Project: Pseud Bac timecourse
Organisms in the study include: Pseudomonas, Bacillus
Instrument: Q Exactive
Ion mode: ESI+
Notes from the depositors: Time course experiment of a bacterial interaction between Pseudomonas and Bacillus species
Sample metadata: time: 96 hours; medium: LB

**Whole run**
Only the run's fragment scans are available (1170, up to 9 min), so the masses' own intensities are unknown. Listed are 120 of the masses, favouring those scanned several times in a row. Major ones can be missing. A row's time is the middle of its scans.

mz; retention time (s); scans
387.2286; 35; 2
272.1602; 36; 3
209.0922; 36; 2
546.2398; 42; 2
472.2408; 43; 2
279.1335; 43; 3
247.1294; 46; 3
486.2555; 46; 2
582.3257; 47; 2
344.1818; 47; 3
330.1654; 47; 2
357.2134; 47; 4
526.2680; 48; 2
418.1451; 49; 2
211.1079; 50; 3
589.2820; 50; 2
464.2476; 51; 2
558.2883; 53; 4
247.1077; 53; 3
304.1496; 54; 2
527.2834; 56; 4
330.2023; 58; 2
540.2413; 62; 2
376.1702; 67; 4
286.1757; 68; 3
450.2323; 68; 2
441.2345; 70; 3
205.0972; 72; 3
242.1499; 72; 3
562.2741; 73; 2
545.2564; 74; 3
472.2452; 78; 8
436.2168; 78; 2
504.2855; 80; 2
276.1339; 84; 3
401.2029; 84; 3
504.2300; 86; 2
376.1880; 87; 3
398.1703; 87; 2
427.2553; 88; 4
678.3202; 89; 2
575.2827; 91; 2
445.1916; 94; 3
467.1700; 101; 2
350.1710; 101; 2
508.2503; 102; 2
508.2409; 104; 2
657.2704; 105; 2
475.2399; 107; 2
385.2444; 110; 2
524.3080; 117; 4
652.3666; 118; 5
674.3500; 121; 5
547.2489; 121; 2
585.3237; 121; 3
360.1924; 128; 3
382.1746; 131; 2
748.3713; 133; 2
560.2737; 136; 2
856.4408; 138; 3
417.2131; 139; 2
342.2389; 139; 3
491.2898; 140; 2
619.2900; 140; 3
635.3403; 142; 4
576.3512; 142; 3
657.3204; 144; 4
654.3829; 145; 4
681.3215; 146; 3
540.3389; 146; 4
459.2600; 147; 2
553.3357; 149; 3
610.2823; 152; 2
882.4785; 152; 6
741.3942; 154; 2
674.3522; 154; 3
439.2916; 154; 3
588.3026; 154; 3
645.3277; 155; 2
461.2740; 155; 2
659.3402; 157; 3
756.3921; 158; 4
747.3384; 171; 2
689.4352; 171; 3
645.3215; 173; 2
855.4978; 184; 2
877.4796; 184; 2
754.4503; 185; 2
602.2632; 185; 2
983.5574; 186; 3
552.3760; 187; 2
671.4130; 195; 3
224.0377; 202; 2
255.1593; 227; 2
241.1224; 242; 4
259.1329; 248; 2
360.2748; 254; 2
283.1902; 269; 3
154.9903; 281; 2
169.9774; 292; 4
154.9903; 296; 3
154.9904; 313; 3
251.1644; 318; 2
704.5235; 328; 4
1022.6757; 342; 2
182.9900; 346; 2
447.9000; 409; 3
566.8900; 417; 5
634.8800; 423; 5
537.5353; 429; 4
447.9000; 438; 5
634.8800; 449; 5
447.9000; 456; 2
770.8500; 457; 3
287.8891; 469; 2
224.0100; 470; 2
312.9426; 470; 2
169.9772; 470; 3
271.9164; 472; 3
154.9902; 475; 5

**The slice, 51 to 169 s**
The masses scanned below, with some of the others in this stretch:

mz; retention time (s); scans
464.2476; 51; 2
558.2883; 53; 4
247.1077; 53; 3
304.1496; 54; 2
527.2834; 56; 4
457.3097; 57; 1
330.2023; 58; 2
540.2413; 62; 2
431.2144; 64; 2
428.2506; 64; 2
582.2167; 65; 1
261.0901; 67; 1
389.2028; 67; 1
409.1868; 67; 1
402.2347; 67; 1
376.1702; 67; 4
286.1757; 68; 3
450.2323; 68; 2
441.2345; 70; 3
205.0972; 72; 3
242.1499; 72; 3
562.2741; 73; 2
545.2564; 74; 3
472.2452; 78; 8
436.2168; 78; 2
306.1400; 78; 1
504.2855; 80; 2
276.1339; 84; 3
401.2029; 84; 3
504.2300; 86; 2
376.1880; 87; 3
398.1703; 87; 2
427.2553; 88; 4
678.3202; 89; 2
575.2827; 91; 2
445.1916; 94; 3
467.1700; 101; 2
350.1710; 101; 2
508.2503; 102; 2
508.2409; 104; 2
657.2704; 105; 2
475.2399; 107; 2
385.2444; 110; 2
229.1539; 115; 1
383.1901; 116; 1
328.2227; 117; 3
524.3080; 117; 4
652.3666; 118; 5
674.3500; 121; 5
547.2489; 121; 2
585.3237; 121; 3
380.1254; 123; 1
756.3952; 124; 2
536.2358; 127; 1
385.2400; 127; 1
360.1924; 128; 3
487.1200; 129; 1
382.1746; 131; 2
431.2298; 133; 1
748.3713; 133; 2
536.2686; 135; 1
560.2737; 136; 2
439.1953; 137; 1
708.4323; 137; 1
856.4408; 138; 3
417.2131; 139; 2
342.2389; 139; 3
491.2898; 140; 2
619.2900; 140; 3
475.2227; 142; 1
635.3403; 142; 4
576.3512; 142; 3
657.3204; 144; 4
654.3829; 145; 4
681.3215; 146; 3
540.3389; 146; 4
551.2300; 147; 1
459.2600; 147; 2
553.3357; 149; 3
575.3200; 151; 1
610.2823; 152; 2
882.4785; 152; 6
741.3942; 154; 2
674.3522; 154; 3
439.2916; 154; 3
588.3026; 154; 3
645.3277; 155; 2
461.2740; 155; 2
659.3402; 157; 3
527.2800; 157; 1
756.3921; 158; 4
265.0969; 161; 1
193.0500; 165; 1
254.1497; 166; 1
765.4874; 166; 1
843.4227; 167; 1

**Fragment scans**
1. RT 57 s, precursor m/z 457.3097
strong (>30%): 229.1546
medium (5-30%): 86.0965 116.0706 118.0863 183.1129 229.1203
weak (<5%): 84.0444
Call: Fragments with one fitting formula: 118.0863 C5H12NO2+, 116.0706 C5H10NO2+, 86.0965 C5H12N+. Formula: undetermined. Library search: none.

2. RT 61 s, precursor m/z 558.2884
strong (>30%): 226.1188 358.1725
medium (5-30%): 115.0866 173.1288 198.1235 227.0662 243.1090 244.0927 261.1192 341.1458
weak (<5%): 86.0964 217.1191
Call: Ion C23H40N7O9+, likely [M+H]+ of C23H39N7O9; structure open. (p = 1.00).
Peak formulas, by exact mass: 358.1725 C14H24N5O6+; 341.1458 C14H21N4O6+; 261.1192 C9H17N4O5+; 244.0927 C9H14N3O5+; 243.1090 C9H15N4O4+; 227.0662 C9H11N2O5+; 226.1188 C10H16N3O3+; 198.1235 C9H16N3O2+; 173.1288 C8H17N2O2+; 115.0866 C5H11N2O+; 86.0964 C5H12N+
Chance of each structure for C23H39N7O9 [M+H]+: CC(C)CC(NC(=O)C(N)CO)C(=O)N1CCCC1C(=O)NC(CCC(N)=O)C(=O)NC(CC(N)=O)C(=O)O: 16%; CCC(C)C(NC(=O)C(N)CO)C(=O)N1CCCC1C(=O)NC(CCC(N)=O)C(=O)NC(CC(N)=O)C(=O)O (in silico): 9%; something else: 75%

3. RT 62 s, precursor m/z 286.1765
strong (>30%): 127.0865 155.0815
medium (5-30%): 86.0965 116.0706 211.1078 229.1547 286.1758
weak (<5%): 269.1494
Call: Ion C13H24N3O4+, likely [M+H]+ of C13H23N3O4; structure open. (p = 0.98).
Peak formulas, by exact mass: 286.1758 C13H24N3O4+ precursor; 269.1494 C13H21N2O4+ (NH3 lost); 229.1547 C11H21N2O3+ (C2H3NO lost); 211.1078 C10H15N2O3+ (C3H9NO lost); 155.0815 C7H11N2O2+ (C6H13NO2 lost); 127.0865 C6H11N2O+ (C7H13NO3 lost); 116.0706 C5H10NO2+ (C8H14N2O2 lost); 86.0965 C5H12N+
Chance of each structure for C13H23N3O4 [M+H]+: Gly-Pro-Leu, CC(C)CC(NC(=O)C1CCCN1C(=O)CN)C(=O)O: 23%; Gly-Pro-Ile, CCC(C)C(NC(=O)C1CCCN1C(=O)CN)C(=O)O: 19%; something else: 58%

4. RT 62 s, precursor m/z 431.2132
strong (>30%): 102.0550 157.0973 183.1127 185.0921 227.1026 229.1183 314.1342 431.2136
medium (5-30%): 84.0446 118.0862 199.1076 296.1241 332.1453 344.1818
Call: Ion C18H31N4O8+, likely [M+H]+ of C18H30N4O8; structure open. (p = 0.98).
Peak formulas, by exact mass: 431.2136 C18H31N4O8+ precursor; 344.1818 C15H26N3O6+ (C3H5NO2 lost); 332.1453 C13H22N3O7+ (C5H9NO lost); 314.1342 C13H20N3O6+ (C5H11NO2 lost); 296.1241 C13H18N3O5+ (C5H13NO3 lost); 229.1183 C10H17N2O4+; 227.1026 C10H15N2O4+; 199.1076 C9H15N2O3+; 185.0921 C8H13N2O3+; 183.1127 C9H15N2O2+; 157.0973 C7H13N2O2+; 118.0862 C5H12NO2+; 102.0550 C4H8NO2+; 84.0446 C4H6NO+
Chance of each structure for C18H30N4O8 [M+H]+: CC(C)C(NC(=O)C(CCC(=O)O)NC(=O)C1CCCN1C(=O)C(N)CO)C(=O)O (in silico): 22%; something else: 78%

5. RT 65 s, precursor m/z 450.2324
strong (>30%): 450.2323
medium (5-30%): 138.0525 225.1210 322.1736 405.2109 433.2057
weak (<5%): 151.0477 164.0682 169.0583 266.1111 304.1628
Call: Ion C19H33N5NaO6+, likely [M+Na]+ of C19H33N5O6; structure open. (p = 0.99).
Peak formulas, by exact mass: 450.2323 C19H33N5NaO6+ precursor; 433.2057 C19H30N4NaO6+ (NH3 lost); 405.2109 C18H30N4NaO5+ (CH3NO lost); 266.1111 C10H17N3NaO4+ (C9H16N2O2 lost); 225.1210 C9H18N2NaO3+; 169.0583 C5H10N2NaO3+; 164.0682 C7H11NNaO2+; 151.0477 C5H8N2NaO2+; 138.0525 C5H9NNaO2+
Chance of each structure for C19H33N5O6 [M+Na]+: CC(C)CC(NC(=O)C(C)N)C(=O)N1CCCC1C(=O)NC(CCC(N)=O)C(=O)O (in silico): 14%; CCC(C)C(NC(=O)C(C)N)C(=O)N1CCCC1C(=O)NC(CCC(N)=O)C(=O)O (in silico): 5%; something else: 81%

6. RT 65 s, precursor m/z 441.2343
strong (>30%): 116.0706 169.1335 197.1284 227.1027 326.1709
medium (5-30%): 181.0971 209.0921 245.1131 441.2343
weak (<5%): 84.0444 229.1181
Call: Ion C20H33N4O7+, likely [M+H]+ of C20H32N4O7; structure open. (p = 1.00).
Peak formulas, by exact mass: 441.2343 C20H33N4O7+ precursor; 326.1709 C15H24N3O5+ (C5H9NO2 lost); 245.1131 C10H17N2O5+ (C10H16N2O2 lost); 229.1181 C10H17N2O4+; 227.1027 C10H15N2O4+; 209.0921 C10H13N2O3+; 197.1284 C10H17N2O2+; 181.0971 C9H13N2O2+; 169.1335 C9H17N2O+; 116.0706 C5H10NO2+; 84.0444 C4H6NO+
Chance of each structure for C20H32N4O7 [M+H]+: CC(C)C(NC(=O)C1CCCN1)C(=O)NC(CCC(=O)O)C(=O)N1CCCC1C(=O)O (in silico): 22%; something else: 78%

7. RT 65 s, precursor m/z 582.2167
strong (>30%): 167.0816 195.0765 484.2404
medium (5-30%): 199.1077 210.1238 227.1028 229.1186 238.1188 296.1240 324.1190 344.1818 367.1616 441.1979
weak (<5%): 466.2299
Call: Ion C21H37N5O12P+, likely [M+H]+ of C21H36N5O12P; structure open. (p = 0.93).
Peak formulas, by exact mass: 484.2404 C21H34N5O8+ (H3PO4 lost); 441.1979 C19H29N4O8+ (C2H8NO4P lost); 324.1190 C14H18N3O6+; 296.1240 C13H18N3O5+; 238.1188 C11H16N3O3+; 229.1186 C10H17N2O4+; 227.1028 C10H15N2O4+; 210.1238 C10H16N3O2+; 199.1077 C9H15N2O3+; 195.0765 C9H11N2O3+; 167.0816 C8H11N2O2+

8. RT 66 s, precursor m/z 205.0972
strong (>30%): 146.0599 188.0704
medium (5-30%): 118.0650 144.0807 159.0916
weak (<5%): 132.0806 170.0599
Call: Tryptophan, C11H12N2O2, [M+H]+, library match (level 2). SMILES NC(Cc1c[nH]c2ccccc12)C(=O)O The spectrum does not separate it from O=C(O)CNCc1c[nH]c2ccccc12.
Peak formulas, by exact mass: 188.0704 C11H10NO2+ (NH3 lost); 170.0599 C11H8NO+ (H2O + NH3 lost); 159.0916 C10H11N2+ (CH2O2 lost); 146.0599 C9H8NO+ (C2H5NO lost); 144.0807 C10H10N+ (CH3NO2 lost); 132.0806 C9H10N+ (C2H3NO2 lost); 118.0650 C8H8N+ (C3H5NO2 lost)

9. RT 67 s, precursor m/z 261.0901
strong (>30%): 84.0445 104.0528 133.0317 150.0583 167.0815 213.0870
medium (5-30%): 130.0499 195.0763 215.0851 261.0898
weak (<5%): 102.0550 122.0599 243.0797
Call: PyroGlu-Met, C10H16N2O4S, [M+H]+, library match (level 2). SMILES CSCCC(NC(=O)C1CCC(=O)N1)C(=O)O A positional isomer or stereoisomer could give the same spectrum.
Peak formulas, by exact mass: 261.0898 C10H17N2O4S+ precursor; 243.0797 C10H15N2O3S+ (H2O lost); 215.0851 C9H15N2O2S+ (CH2O2 lost); 213.0870 C9H13N2O4+ (CH4S lost); 195.0763 C9H11N2O3+; 167.0815 C8H11N2O2+ (C2H6O2S lost); 150.0583 C5H12NO2S+ (*NC(CCSC)C(=O)O); 133.0317 C5H9O2S+ (*C(CCSC)C(=O)O); 130.0499 C5H8NO3+ (C5H9NOS lost); 122.0599 C7H8NO+ (C3H9NO3S lost); 104.0528 C4H10NS+ (C6H7NO4 lost); 102.0550 C4H8NO2+ (C6H9NO2S lost); 84.0445 C4H6NO+ (*C1CCC(=O)N1)

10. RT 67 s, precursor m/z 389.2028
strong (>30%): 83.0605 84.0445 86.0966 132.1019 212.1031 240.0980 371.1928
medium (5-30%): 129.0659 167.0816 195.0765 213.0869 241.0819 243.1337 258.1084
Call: Ion C16H29N4O7+, likely [M+H]+ of C16H28N4O7; structure open. (p = 0.98).
Peak formulas, by exact mass: 371.1928 C16H27N4O6+ (H2O lost); 258.1084 C10H16N3O5+ (C6H13NO2 lost); 243.1337 C11H19N2O4+ (C5H10N2O3 lost); 241.0819 C10H13N2O5+ (C6H16N2O2 lost); 240.0980 C10H14N3O4+ (C6H15NO3 lost); 213.0869 C9H13N2O4+ (C7H16N2O3 lost); 212.1031 C9H14N3O3+ (C7H15NO4 lost); 195.0765 C9H11N2O3+ (C7H18N2O4 lost); 167.0816 C8H11N2O2+; 132.1019 C6H14NO2+; 129.0659 C5H9N2O2+; 86.0966 C5H12N+; 84.0445 C4H6NO+; 83.0605 C4H7N2+
Chance of each structure for C16H28N4O7 [M+H]+: Gln-Glu-Leu, CC(C)CC(NC(=O)C(CCC(=O)O)NC(=O)C(N)CCC(N)=O)C(=O)O: 34%; Gln-Glu-Ile, CCC(C)C(NC(=O)C(CCC(=O)O)NC(=O)C(N)CCC(N)=O)C(=O)O: 9%; Glu-Gln-Leu, CC(C)CC(NC(=O)C(CCC(N)=O)NC(=O)C(N)CCC(=O)O)C(=O)O: 8%; something else: 49%

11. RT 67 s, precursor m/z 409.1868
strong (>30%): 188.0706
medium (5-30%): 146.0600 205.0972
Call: Comes out with scan 8, and together they fit one molecule, C11H12N2O2, as [M+H]+ there and [2M+H]+ here. That would make the ion C22H25N4O4+.
Peak formulas, by exact mass: 205.0972 C11H13N2O2+; 188.0706 C11H10NO2+; 146.0600 C9H8NO+

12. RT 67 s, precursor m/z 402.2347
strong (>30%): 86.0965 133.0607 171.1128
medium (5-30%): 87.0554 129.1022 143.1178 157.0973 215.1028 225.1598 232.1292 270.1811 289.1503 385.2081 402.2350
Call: Ion C17H32N5O6+, likely [M+H]+ of C17H31N5O6; structure open. (p = 0.99).
Peak formulas, by exact mass: 402.2350 C17H32N5O6+ precursor; 385.2081 C17H29N4O6+ (NH3 lost); 289.1503 C11H21N4O5+ (C6H11NO lost); 270.1811 C13H24N3O3+ (C4H8N2O3 lost); 232.1292 C9H18N3O4+ (C8H14N2O2 lost); 225.1598 C12H21N2O2+ (C5H11N3O4 lost); 215.1028 C9H15N2O4+ (C8H17N3O2 lost); 171.1128 C8H15N2O2+; 157.0973 C7H13N2O2+; 143.1178 C7H15N2O+; 133.0607 C4H9N2O3+; 129.1022 C6H13N2O+; 87.0554 C3H7N2O+; 86.0965 C5H12N+
Chance of each structure for C17H31N5O6 [M+H]+: CCC(C)C(N)C(=O)NCC(=O)NC(C(=O)NC(CC(N)=O)C(=O)O)C(C)C (in silico): 7%; CC(C)CC(N)C(=O)NCC(=O)NC(C(=O)NC(CC(N)=O)C(=O)O)C(C)C (in silico): 5%; something else: 88%

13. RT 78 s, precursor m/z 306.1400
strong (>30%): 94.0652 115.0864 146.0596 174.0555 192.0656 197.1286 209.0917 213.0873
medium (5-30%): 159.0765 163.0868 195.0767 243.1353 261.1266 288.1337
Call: Fragments with one fitting formula: 159.0765 C6H11N2O3+, 115.0864 C5H11N2O+, 94.0652 C6H8N+. Formula: undetermined. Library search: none.

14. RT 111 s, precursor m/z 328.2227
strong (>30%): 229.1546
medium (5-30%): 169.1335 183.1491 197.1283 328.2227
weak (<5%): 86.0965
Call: Ion C16H30N3O4+, likely [M+H]+ of C16H29N3O4; structure open. (p = 0.99).
Peak formulas, by exact mass: 328.2227 C16H30N3O4+ precursor; 229.1546 C11H21N2O3+ (C5H9NO lost); 197.1283 C10H17N2O2+ (C6H13NO2 lost); 183.1491 C10H19N2O+ (C6H11NO3 lost); 169.1335 C9H17N2O+ (C7H13NO3 lost); 86.0965 C5H12N+
Chance of each structure for C16H29N3O4 [M+H]+: Diprotin B, CC(C)CC(NC(=O)C1CCCN1C(=O)C(N)C(C)C)C(=O)O: 50%; CCC(C)C(NC(=O)C1CCCN1C(=O)C(N)C(C)C)C(=O)O: 31%; something else: 19%

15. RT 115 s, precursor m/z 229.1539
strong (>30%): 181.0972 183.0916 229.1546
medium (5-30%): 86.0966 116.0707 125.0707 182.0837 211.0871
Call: Ion C11H21N2O3+, likely [M+H]+ of C11H20N2O3; structure open. This scan alone may not settle the call. (p = 0.87).
Peak formulas, by exact mass: 229.1546 C11H21N2O3+ precursor; 181.0972 C9H13N2O2+; 125.0707 C6H9N2O+ (C5H12O2 lost); 116.0707 C5H10NO2+ (C6H11NO lost); 86.0966 C5H12N+ (C6H9NO3 lost)

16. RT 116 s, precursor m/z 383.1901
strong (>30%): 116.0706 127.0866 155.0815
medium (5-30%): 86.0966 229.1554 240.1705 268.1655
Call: Fragments with one fitting formula: 155.0815 C7H11N2O2+, 127.0866 C6H11N2O+, 116.0706 C5H10NO2+, 86.0966 C5H12N+. Ranked ion formulas (unconfirmed): C15H28N4NaO6+, score 0.08. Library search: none.

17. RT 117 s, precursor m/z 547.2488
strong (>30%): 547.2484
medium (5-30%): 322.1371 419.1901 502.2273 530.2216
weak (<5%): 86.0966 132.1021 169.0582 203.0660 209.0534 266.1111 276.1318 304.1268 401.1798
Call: Ion C23H36N6NaO8+, likely [M+Na]+ of C23H36N6O8; structure open. (p = 0.98).
Peak formulas, by exact mass: 547.2484 C23H36N6NaO8+ precursor; 530.2216 C23H33N5NaO8+ (NH3 lost); 502.2273 C22H33N5NaO7+ (CH3NO lost); 304.1268 C13H19N3NaO4+; 276.1318 C12H19N3NaO3+; 266.1111 C10H17N3NaO4+; 209.0534 C7H10N2NaO4+; 169.0582 C5H10N2NaO3+; 132.1021 C6H14NO2+; 86.0966 C5H12N+
Chance of each structure for C23H36N6O8 [M+Na]+: CCC(C)C(NC(=O)CNC(=O)C1CCC(=O)N1)C(=O)N1CCCC1C(=O)NC(CCC(N)=O)C(=O)O (in silico): 8%; CC(C)CC(NC(=O)CNC(=O)C1CCC(=O)N1)C(=O)N1CCCC1C(=O)NC(CCC(N)=O)C(=O)O (in silico): 3%; something else: 89%

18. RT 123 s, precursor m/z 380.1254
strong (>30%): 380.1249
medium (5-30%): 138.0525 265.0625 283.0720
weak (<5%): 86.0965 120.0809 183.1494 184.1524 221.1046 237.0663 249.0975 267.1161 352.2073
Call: Ion C15H23N3NaO5S+, likely [M+Na]+ of C15H23N3O5S; structure open. (p = 0.98).
Peak formulas, by exact mass: 380.1249 C15H23N3NaO5S+ precursor; 283.0720 C10H16N2NaO4S+ (C5H7NO lost); 267.1161 C13H19N2O2S+ (C2H4NNaO3 lost); 265.0625 C10H14N2NaO3S+ (C5H9NO2 lost); 249.0975 C11H16NNaO4+•; 237.0663 C9H14N2NaO2S+ (C6H9NO3 lost); 183.1494 C10H19N2O+ (C5H4NNaO4S lost); 138.0525 C5H9NNaO2+; 120.0809 C8H10N+; 86.0965 C5H12N+
Chance of each structure for C15H23N3O5S [M+Na]+: CSCCC(NC(=O)C1CCC(=O)N1)C(=O)N1CCCC1C(=O)O (in silico): 20%; something else: 80%

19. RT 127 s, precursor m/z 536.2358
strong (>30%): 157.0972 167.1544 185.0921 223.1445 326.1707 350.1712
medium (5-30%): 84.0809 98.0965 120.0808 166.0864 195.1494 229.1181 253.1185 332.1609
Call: Tentative composition C24H34N5O9+. (p = 0.51).
Peak formulas, by exact mass: 350.1712 C17H24N3O5+ (C7H10N2O4 lost); 332.1609 C17H22N3O4+; 326.1707 C15H24N3O5+; 253.1185 C12H17N2O4+; 229.1181 C10H17N2O4+; 223.1445 C12H19N2O2+; 195.1494 C11H19N2O+; 185.0921 C8H13N2O3+; 167.1544 C10H19N2+; 166.0864 C9H12NO2+; 157.0972 C7H13N2O2+; 120.0808 C8H10N+; 98.0965 C6H12N+; 84.0809 C5H10N+

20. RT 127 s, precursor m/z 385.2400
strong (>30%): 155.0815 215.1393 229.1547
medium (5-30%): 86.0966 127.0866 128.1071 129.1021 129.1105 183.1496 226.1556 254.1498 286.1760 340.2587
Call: Fragments with one fitting formula: 155.0815 C7H11N2O2+, 128.1071 C7H14NO+, 127.0866 C6H11N2O+, 86.0966 C5H12N+. Formula: undetermined. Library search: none.

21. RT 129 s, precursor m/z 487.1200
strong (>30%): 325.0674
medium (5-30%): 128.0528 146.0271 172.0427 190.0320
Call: Ion C20H27N2O8S2+, likely [M+H]+ of C20H26N2O8S2; structure open. (p = 0.99). Class: Carboxylic acids and derivatives.
Peak formulas, by exact mass: 325.0674 C14H17N2O3S2+ (C6H10O5 lost); 190.0320 C10H8NOS+; 172.0427 C7H10NO2S+; 146.0271 C5H8NO2S+; 128.0528 C6H10NS+
Chance of each structure for C20H26N2O8S2 [M+H]+: CC1(C(=O)O)CSC(C2CSC(c3ccccc3OC3OC(CO)C(O)C(O)C3O)=N2)N1 (in silico): 8%; CN1C(C(=O)O)CSC1C1CSC(c2ccccc2OC2OC(CO)C(O)C(O)C2O)=N1 (in silico): 5%; CC1(C(=O)OC2OC(CO)C(O)C(O)C2O)CSC(C2CSC(c3ccccc3O)=N2)N1 (in silico): 3%; something else: 84%

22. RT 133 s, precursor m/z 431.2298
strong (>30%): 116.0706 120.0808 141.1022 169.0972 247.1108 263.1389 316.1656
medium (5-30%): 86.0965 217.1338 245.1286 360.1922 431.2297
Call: Ion C22H31N4O5+, likely [M+H]+ of C22H30N4O5; structure open. (p = 0.98). Class: Polypeptides.
Peak formulas, by exact mass: 431.2297 C22H31N4O5+ precursor; 360.1922 C19H26N3O4+ (C3H5NO lost); 316.1656 C17H22N3O3+ (C5H9NO2 lost); 263.1389 C14H19N2O3+ (C8H12N2O2 lost); 245.1286 C14H17N2O2+ (C8H14N2O3 lost); 217.1338 C13H17N2O+; 169.0972 C8H13N2O2+; 141.1022 C7H13N2O+; 120.0808 C8H10N+; 116.0706 C5H10NO2+; 86.0965 C5H12N+
Chance of each structure for C22H30N4O5 [M+H]+: CC(N)C(=O)N1CCCC1C(=O)NC(Cc1ccccc1)C(=O)N1CCCC1C(=O)O (in silico): 22%; something else: 78%

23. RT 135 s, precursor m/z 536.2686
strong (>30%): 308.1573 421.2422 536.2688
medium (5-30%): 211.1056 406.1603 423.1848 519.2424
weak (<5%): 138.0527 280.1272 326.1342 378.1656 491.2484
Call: Ion formula C23H39N5NaO8+; adduct and structure open. (p = 1.00). Class: Polypeptides.
Peak formulas, by exact mass: 536.2688 C23H39N5NaO8+ precursor; 519.2424 C23H36N4NaO8+ (NH3 lost); 491.2484 C22H36N4NaO7+ (CH3NO lost); 423.1848 C17H28N4NaO7+ (C6H11NO lost); 421.2422 C19H34N4NaO5+ (C4H5NO3 lost); 378.1656 C18H24N3O6+; 326.1342 C14H20N3O6+; 280.1272 C11H19N3NaO4+; 211.1056 C8H16N2NaO3+; 138.0527 C5H9NNaO2+

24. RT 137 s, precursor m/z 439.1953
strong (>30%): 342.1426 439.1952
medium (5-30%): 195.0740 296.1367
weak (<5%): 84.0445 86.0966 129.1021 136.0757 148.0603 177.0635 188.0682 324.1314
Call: Ion C21H28N4NaO5+, likely [M+Na]+ of C21H28N4O5; structure open. (p = 0.98).
Peak formulas, by exact mass: 439.1952 C21H28N4NaO5+ precursor; 342.1426 C16H21N3NaO4+ (C5H7NO lost); 324.1314 C16H19N3NaO3+ (C5H9NO2 lost); 296.1367 C15H19N3NaO2+ (C6H9NO3 lost); 195.0740 C7H12N2NaO3+; 188.0682 C9H11NNaO2+; 177.0635 C7H10N2NaO2+; 148.0603 C5H10NO4+; 136.0757 C8H10NO+; 129.1021 C6H13N2O+; 86.0966 C5H12N+; 84.0445 C4H6NO+
Chance of each structure for C21H28N4O5 [M+Na]+: NCC(=O)N1CCCC1C(=O)NC(Cc1ccccc1)C(=O)N1CCCC1C(=O)O (in silico): 16%; something else: 84%

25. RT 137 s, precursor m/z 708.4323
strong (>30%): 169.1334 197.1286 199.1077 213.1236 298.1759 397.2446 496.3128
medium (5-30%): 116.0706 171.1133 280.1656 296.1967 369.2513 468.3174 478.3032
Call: Ion C34H58N7O9+, likely [M+H]+ of C34H57N7O9; structure open. (p = 0.99).
Peak formulas, by exact mass: 496.3128 C24H42N5O6+; 298.1759 C14H24N3O4+; 296.1967 C15H26N3O3+; 280.1656 C14H22N3O3+; 213.1236 C10H17N2O3+; 199.1077 C9H15N2O3+; 197.1286 C10H17N2O2+; 171.1133 C8H15N2O2+; 169.1334 C9H17N2O+; 116.0706 C5H10NO2+
Chance of each structure for C34H57N7O9 [M+H]+: CC(C)C(NC(=O)C(NC(=O)C1CCCN1C(=O)C(N)C(C)O)C(C)C)C(=O)NC(C(=O)N1CCCC1C(=O)N1CCCC1C(=O)O)C(C)C: 49%; something else: 51%

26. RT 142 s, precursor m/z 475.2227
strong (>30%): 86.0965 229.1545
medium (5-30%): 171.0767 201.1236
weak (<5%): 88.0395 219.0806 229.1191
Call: Ion formula C20H35N4O7S+; adduct and structure open. (p = 0.99).
Peak formulas, by exact mass: 229.1545 C11H21N2O3+; 229.1191 C10H17N2O4+; 201.1236 C9H17N2O3+; 171.0767 C7H11N2O3+; 88.0395 C3H6NO2+; 86.0965 C5H12N+

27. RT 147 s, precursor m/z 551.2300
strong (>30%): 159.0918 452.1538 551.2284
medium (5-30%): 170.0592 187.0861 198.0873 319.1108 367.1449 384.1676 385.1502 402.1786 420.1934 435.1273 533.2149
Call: Ion C24H35N6O7S+, likely [M+H]+ of C24H34N6O7S; structure open. (p = 0.95).
Peak formulas, by exact mass: 551.2284 C24H35N6O7S+ precursor; 384.1676 C19H22N5O4+ (C5H13NO3S lost); 319.1108 C16H19N2O3S+; 198.0873 C8H12N3O3+; 187.0861 C11H11N2O+; 159.0918 C10H11N2+
Chance of each structure for C24H34N6O7S [M+H]+: CSCCC(NC(=O)C(Cc1c[nH]c2ccccc12)NC(=O)C(CO)NC(=O)C(N)CCC(N)=O)C(=O)O (in silico): 21%; something else: 79%

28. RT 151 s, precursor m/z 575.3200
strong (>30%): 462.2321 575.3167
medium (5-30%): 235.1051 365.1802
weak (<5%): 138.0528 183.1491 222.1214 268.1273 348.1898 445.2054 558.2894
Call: Ion C26H44N6NaO7+, likely [M+Na]+ of C26H44N6O7; structure open. (p = 0.97). Class: Polypeptides.
Peak formulas, by exact mass: 575.3167 C26H44N6NaO7+ precursor; 558.2894 C26H41N5NaO7+ (NH3 lost); 462.2321 C20H33N5NaO6+ (C6H11NO lost); 445.2054 C20H30N4NaO6+ (C6H14N2O lost); 365.1802 C15H26N4NaO5+; 348.1898 C16H27N3NaO4+; 268.1273 C10H19N3NaO4+; 235.1051 C10H16N2NaO3+; 222.1214 C9H17N3NaO2+; 183.1491 C10H19N2O+; 138.0528 C5H9NNaO2+
Chance of each structure for C26H44N6O7 [M+Na]+: CCC(C)C(NC(=O)C(N)CC(N)=O)C(=O)N1CCCC1C(=O)N1CCCC1C(=O)NC(CC(C)C)C(=O)O: 43%; CCC(C)C(NC(=O)C1CCCN1C(=O)C1CCCN1C(=O)C(NC(=O)C(N)CC(N)=O)C(C)CC)C(=O)O (in silico): 3%; something else: 54%

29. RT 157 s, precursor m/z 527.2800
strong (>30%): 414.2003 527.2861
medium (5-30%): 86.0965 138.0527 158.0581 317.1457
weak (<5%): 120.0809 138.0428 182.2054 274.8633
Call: Fragments with one fitting formula: 120.0809 C8H10N+, 86.0965 C5H12N+. Formula: undetermined. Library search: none.

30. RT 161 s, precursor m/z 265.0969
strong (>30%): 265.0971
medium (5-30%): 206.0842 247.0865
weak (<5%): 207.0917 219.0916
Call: Ion C16H13N2O2+, likely [M+H]+ of C16H12N2O2; structure open. (p = 0.98).
Peak formulas, by exact mass: 265.0971 C16H13N2O2+ precursor; 247.0865 C16H11N2O+ (H2O lost); 219.0916 C15H11N2+ (CH2O2 lost); 207.0917 C14H11N2+ (C2H2O2 lost); 206.0842 C14H10N2+•
Chance of each structure for C16H12N2O2 [M+H]+: Perlolyrine, OCc1ccc(-c2nccc3c2[nH]c2ccccc23)o1: 40%; [2-(9H-pyrido[3,4-b]indol-1-yl)furan-3-yl]methanol, OCc1ccoc1-c1nccc2c1[nH]c1ccccc12: 27%; OCc1ccc(-c2nccc3[nH]c4ccccc4c23)o1: 8%; [1-(furan-3-yl)-9H-pyrido[3,4-b]indol-7-yl]methanol, OCc1ccc2c(c1)[nH]c1c(-c3ccoc3)nccc12: 3%; something else: 22%

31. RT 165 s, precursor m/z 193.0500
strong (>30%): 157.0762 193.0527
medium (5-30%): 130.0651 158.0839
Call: Ion C10H10ClN2+, likely [M+H]+ of C10H9ClN2; structure open. (p = 0.86).
Peak formulas, by exact mass: 193.0527 C10H10ClN2+ precursor; 158.0839 C10H10N2+•; 157.0762 C10H9N2+ (HCl lost); 130.0651 C9H8N+ (CH2ClN lost)

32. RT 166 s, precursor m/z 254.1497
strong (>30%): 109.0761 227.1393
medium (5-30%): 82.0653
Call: Ion C12H20N3O3+, likely [M+H]+ of C12H19N3O3; structure open. (p = 0.99). Class: Carboxylic acids and derivatives.
Peak formulas, by exact mass: 227.1393 C11H19N2O3+ (HCN lost); 109.0761 C6H9N2+ (C6H11NO3 lost); 82.0653 C5H8N+ (C7H12N2O3 lost)
Chance of each structure for C12H19N3O3 [M+H]+: CC(C)C(NC(=O)C1CCCN1CC#N)C(=O)O (in silico): 16%; something else: 84%

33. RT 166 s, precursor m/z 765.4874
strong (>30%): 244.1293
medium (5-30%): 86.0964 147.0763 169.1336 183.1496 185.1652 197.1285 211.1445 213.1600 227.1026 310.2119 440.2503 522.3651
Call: Ion C37H65N8O9+, likely [M+H]+ of C37H64N8O9; structure open. (p = 0.75).
Peak formulas, by exact mass: 440.2503 C20H34N5O6+; 310.2119 C16H28N3O3+; 244.1293 C10H18N3O4+; 227.1026 C10H15N2O4+; 213.1600 C11H21N2O2+; 211.1445 C11H19N2O2+; 197.1285 C10H17N2O2+; 185.1652 C10H21N2O+; 183.1496 C10H19N2O+; 169.1336 C9H17N2O+; 147.0763 C5H11N2O3+; 86.0964 C5H12N+

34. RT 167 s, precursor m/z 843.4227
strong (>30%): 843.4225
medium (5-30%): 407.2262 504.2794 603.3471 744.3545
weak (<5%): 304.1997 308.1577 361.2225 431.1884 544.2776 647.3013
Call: Tentative composition C38H60N8NaO12+. (p = 0.58).
Peak formulas, by exact mass: 843.4225 C38H60N8NaO12+ precursor; 304.1997 C15H27N3NaO2+
Chance of each structure for C38H60N8O12 [M+Na]+: CC(C)CC(NC(=O)C(NC(=O)C1CCCN1C(=O)C(CCC(=O)O)NC(=O)C1CCC(=O)N1)C(C)C)C(=O)NCC(=O)N1CCCC1C(=O)NC(C(=O)O)C(C)C (in silico): 10%; something else: 90%

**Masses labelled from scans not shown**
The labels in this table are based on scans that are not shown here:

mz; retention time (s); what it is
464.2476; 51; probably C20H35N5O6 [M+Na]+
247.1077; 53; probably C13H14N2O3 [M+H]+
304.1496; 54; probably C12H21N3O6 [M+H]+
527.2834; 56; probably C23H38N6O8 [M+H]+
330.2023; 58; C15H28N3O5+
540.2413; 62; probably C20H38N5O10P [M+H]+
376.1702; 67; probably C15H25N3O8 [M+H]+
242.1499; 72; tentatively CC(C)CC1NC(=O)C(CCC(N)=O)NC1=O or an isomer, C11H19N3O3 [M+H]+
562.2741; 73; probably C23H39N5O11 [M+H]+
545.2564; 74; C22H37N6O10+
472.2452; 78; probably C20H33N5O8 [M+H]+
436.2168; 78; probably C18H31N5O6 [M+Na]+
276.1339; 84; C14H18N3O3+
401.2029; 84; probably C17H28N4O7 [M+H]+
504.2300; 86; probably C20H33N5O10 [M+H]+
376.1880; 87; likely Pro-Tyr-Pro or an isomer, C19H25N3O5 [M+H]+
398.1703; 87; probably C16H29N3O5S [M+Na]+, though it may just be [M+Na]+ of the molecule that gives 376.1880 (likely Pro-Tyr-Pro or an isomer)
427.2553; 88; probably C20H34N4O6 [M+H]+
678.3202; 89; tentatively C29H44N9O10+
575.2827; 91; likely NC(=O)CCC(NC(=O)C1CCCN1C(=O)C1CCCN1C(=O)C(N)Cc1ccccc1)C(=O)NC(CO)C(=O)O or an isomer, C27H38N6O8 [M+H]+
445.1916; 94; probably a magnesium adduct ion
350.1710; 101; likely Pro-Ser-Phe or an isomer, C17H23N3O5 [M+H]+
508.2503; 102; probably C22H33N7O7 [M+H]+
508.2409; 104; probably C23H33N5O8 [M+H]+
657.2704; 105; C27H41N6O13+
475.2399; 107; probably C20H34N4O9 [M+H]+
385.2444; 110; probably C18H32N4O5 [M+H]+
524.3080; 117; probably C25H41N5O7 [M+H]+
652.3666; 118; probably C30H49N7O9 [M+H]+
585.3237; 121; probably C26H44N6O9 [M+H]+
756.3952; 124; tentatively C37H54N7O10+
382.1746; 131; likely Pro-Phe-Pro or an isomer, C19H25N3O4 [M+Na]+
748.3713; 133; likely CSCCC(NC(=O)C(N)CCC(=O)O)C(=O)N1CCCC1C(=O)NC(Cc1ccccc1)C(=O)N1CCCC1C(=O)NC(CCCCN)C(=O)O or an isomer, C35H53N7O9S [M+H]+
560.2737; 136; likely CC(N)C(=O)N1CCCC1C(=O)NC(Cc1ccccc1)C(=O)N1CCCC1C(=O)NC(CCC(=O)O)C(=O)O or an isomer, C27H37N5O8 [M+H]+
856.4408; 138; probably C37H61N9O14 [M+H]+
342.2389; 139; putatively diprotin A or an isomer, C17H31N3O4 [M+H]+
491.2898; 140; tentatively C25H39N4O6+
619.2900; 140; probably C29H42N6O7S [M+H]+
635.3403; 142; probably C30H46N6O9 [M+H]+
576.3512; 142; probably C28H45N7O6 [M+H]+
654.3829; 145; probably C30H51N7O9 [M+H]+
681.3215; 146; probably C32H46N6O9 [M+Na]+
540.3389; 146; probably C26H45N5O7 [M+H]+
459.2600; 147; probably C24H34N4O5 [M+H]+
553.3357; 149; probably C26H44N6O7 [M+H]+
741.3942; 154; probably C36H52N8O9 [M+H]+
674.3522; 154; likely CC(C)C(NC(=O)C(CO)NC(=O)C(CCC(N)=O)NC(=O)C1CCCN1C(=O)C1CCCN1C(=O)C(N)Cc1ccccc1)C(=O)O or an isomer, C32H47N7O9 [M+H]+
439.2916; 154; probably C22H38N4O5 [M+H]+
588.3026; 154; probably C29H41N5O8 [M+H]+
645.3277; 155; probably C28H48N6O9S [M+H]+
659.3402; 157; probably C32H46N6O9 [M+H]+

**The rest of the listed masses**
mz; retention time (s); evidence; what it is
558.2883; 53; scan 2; probably C23H39N7O9 [M+H]+
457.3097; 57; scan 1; unassigned
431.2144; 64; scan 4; probably C18H30N4O8 [M+H]+
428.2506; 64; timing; probably [M+H]+ of the molecule that gives 450.2323 (C19H33N5O6)
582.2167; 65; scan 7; probably C21H36N5O12P [M+H]+
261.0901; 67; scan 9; putatively PyroGlu-Met, C10H16N2O4S [M+H]+
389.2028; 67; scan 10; probably C16H28N4O7 [M+H]+
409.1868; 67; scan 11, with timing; probably [2M+H]+ of the molecule that gives 205.0972 (putatively Tryptophan or an isomer)
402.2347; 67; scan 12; probably C17H31N5O6 [M+H]+
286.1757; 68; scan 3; probably C13H23N3O4 [M+H]+
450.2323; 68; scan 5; probably C19H33N5O6 [M+Na]+
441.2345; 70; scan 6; probably C20H32N4O7 [M+H]+
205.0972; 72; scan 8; putatively Tryptophan or an isomer, C11H12N2O2 [M+H]+
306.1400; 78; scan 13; unassigned
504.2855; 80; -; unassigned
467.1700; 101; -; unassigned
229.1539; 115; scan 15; probably C11H20N2O3 [M+H]+
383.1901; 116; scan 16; unassigned
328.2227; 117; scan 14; probably C16H29N3O4 [M+H]+
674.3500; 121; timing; probably [M+Na]+ of the molecule that gives 652.3666 (C30H49N7O9)
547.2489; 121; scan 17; probably C23H36N6O8 [M+Na]+
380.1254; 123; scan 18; probably C15H23N3O5S [M+Na]+
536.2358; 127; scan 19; tentatively C24H34N5O9+
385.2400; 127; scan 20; unassigned
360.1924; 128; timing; probably [M+H]+ of the molecule that gives 382.1746 (likely Pro-Phe-Pro or an isomer)
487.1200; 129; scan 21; probably C20H26N2O8S2 [M+H]+
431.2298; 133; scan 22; probably C22H30N4O5 [M+H]+
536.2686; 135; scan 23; C23H39N5NaO8+
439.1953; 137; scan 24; probably C21H28N4O5 [M+Na]+
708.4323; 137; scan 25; probably C34H57N7O9 [M+H]+
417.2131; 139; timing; probably [M+H]+ of the molecule that gives 439.1953 (C21H28N4O5)
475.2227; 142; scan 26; C20H35N4O7S+
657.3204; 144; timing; probably [M+Na]+ of the molecule that gives 635.3403 (C30H46N6O9)
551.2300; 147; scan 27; probably C24H34N6O7S [M+H]+
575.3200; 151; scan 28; probably C26H44N6O7 [M+Na]+
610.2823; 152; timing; probably [M+Na]+ of the molecule that gives 588.3026 (C29H41N5O8)
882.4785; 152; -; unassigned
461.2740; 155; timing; probably [M+Na]+ of the molecule that gives 439.2916 (C22H38N4O5)
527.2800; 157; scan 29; unassigned
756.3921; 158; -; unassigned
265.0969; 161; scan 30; probably C16H12N2O2 [M+H]+
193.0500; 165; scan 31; probably C10H9ClN2 [M+H]+
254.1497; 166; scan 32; probably C12H19N3O3 [M+H]+
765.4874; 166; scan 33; probably C37H64N8O9 [M+H]+
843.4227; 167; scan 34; tentatively C38H60N8NaO12+

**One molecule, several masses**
- At 68 s, 2 masses probably come from one molecule, C19H33N5O6: 450.2323 [M+Na]+ and 428.2506 [M+H]+.
- At 72 s, 2 masses probably come from one molecule, putatively Tryptophan or an isomer (C11H12N2O2): 205.0972 [M+H]+ and 409.1868 [2M+H]+.
- At 118 s, 2 masses probably come from one molecule, C30H49N7O9: 652.3666 [M+H]+ and 674.3500 [M+Na]+.
- At 131 s, 2 masses probably come from one molecule, likely Pro-Phe-Pro or an isomer (C19H25N3O4): 382.1746 [M+Na]+ and 360.1924 [M+H]+.
- At 137 s, 2 masses probably come from one molecule, C21H28N4O5: 439.1953 [M+Na]+ and 417.2131 [M+H]+.
- At 142 s, 2 masses probably come from one molecule, C30H46N6O9: 635.3403 [M+H]+ and 657.3204 [M+Na]+.
- At 154 s, 2 masses probably come from one molecule, C22H38N4O5: 439.2916 [M+H]+ and 461.2740 [M+Na]+.
- At 154 s, 2 masses probably come from one molecule, C29H41N5O8: 588.3026 [M+H]+ and 610.2823 [M+Na]+.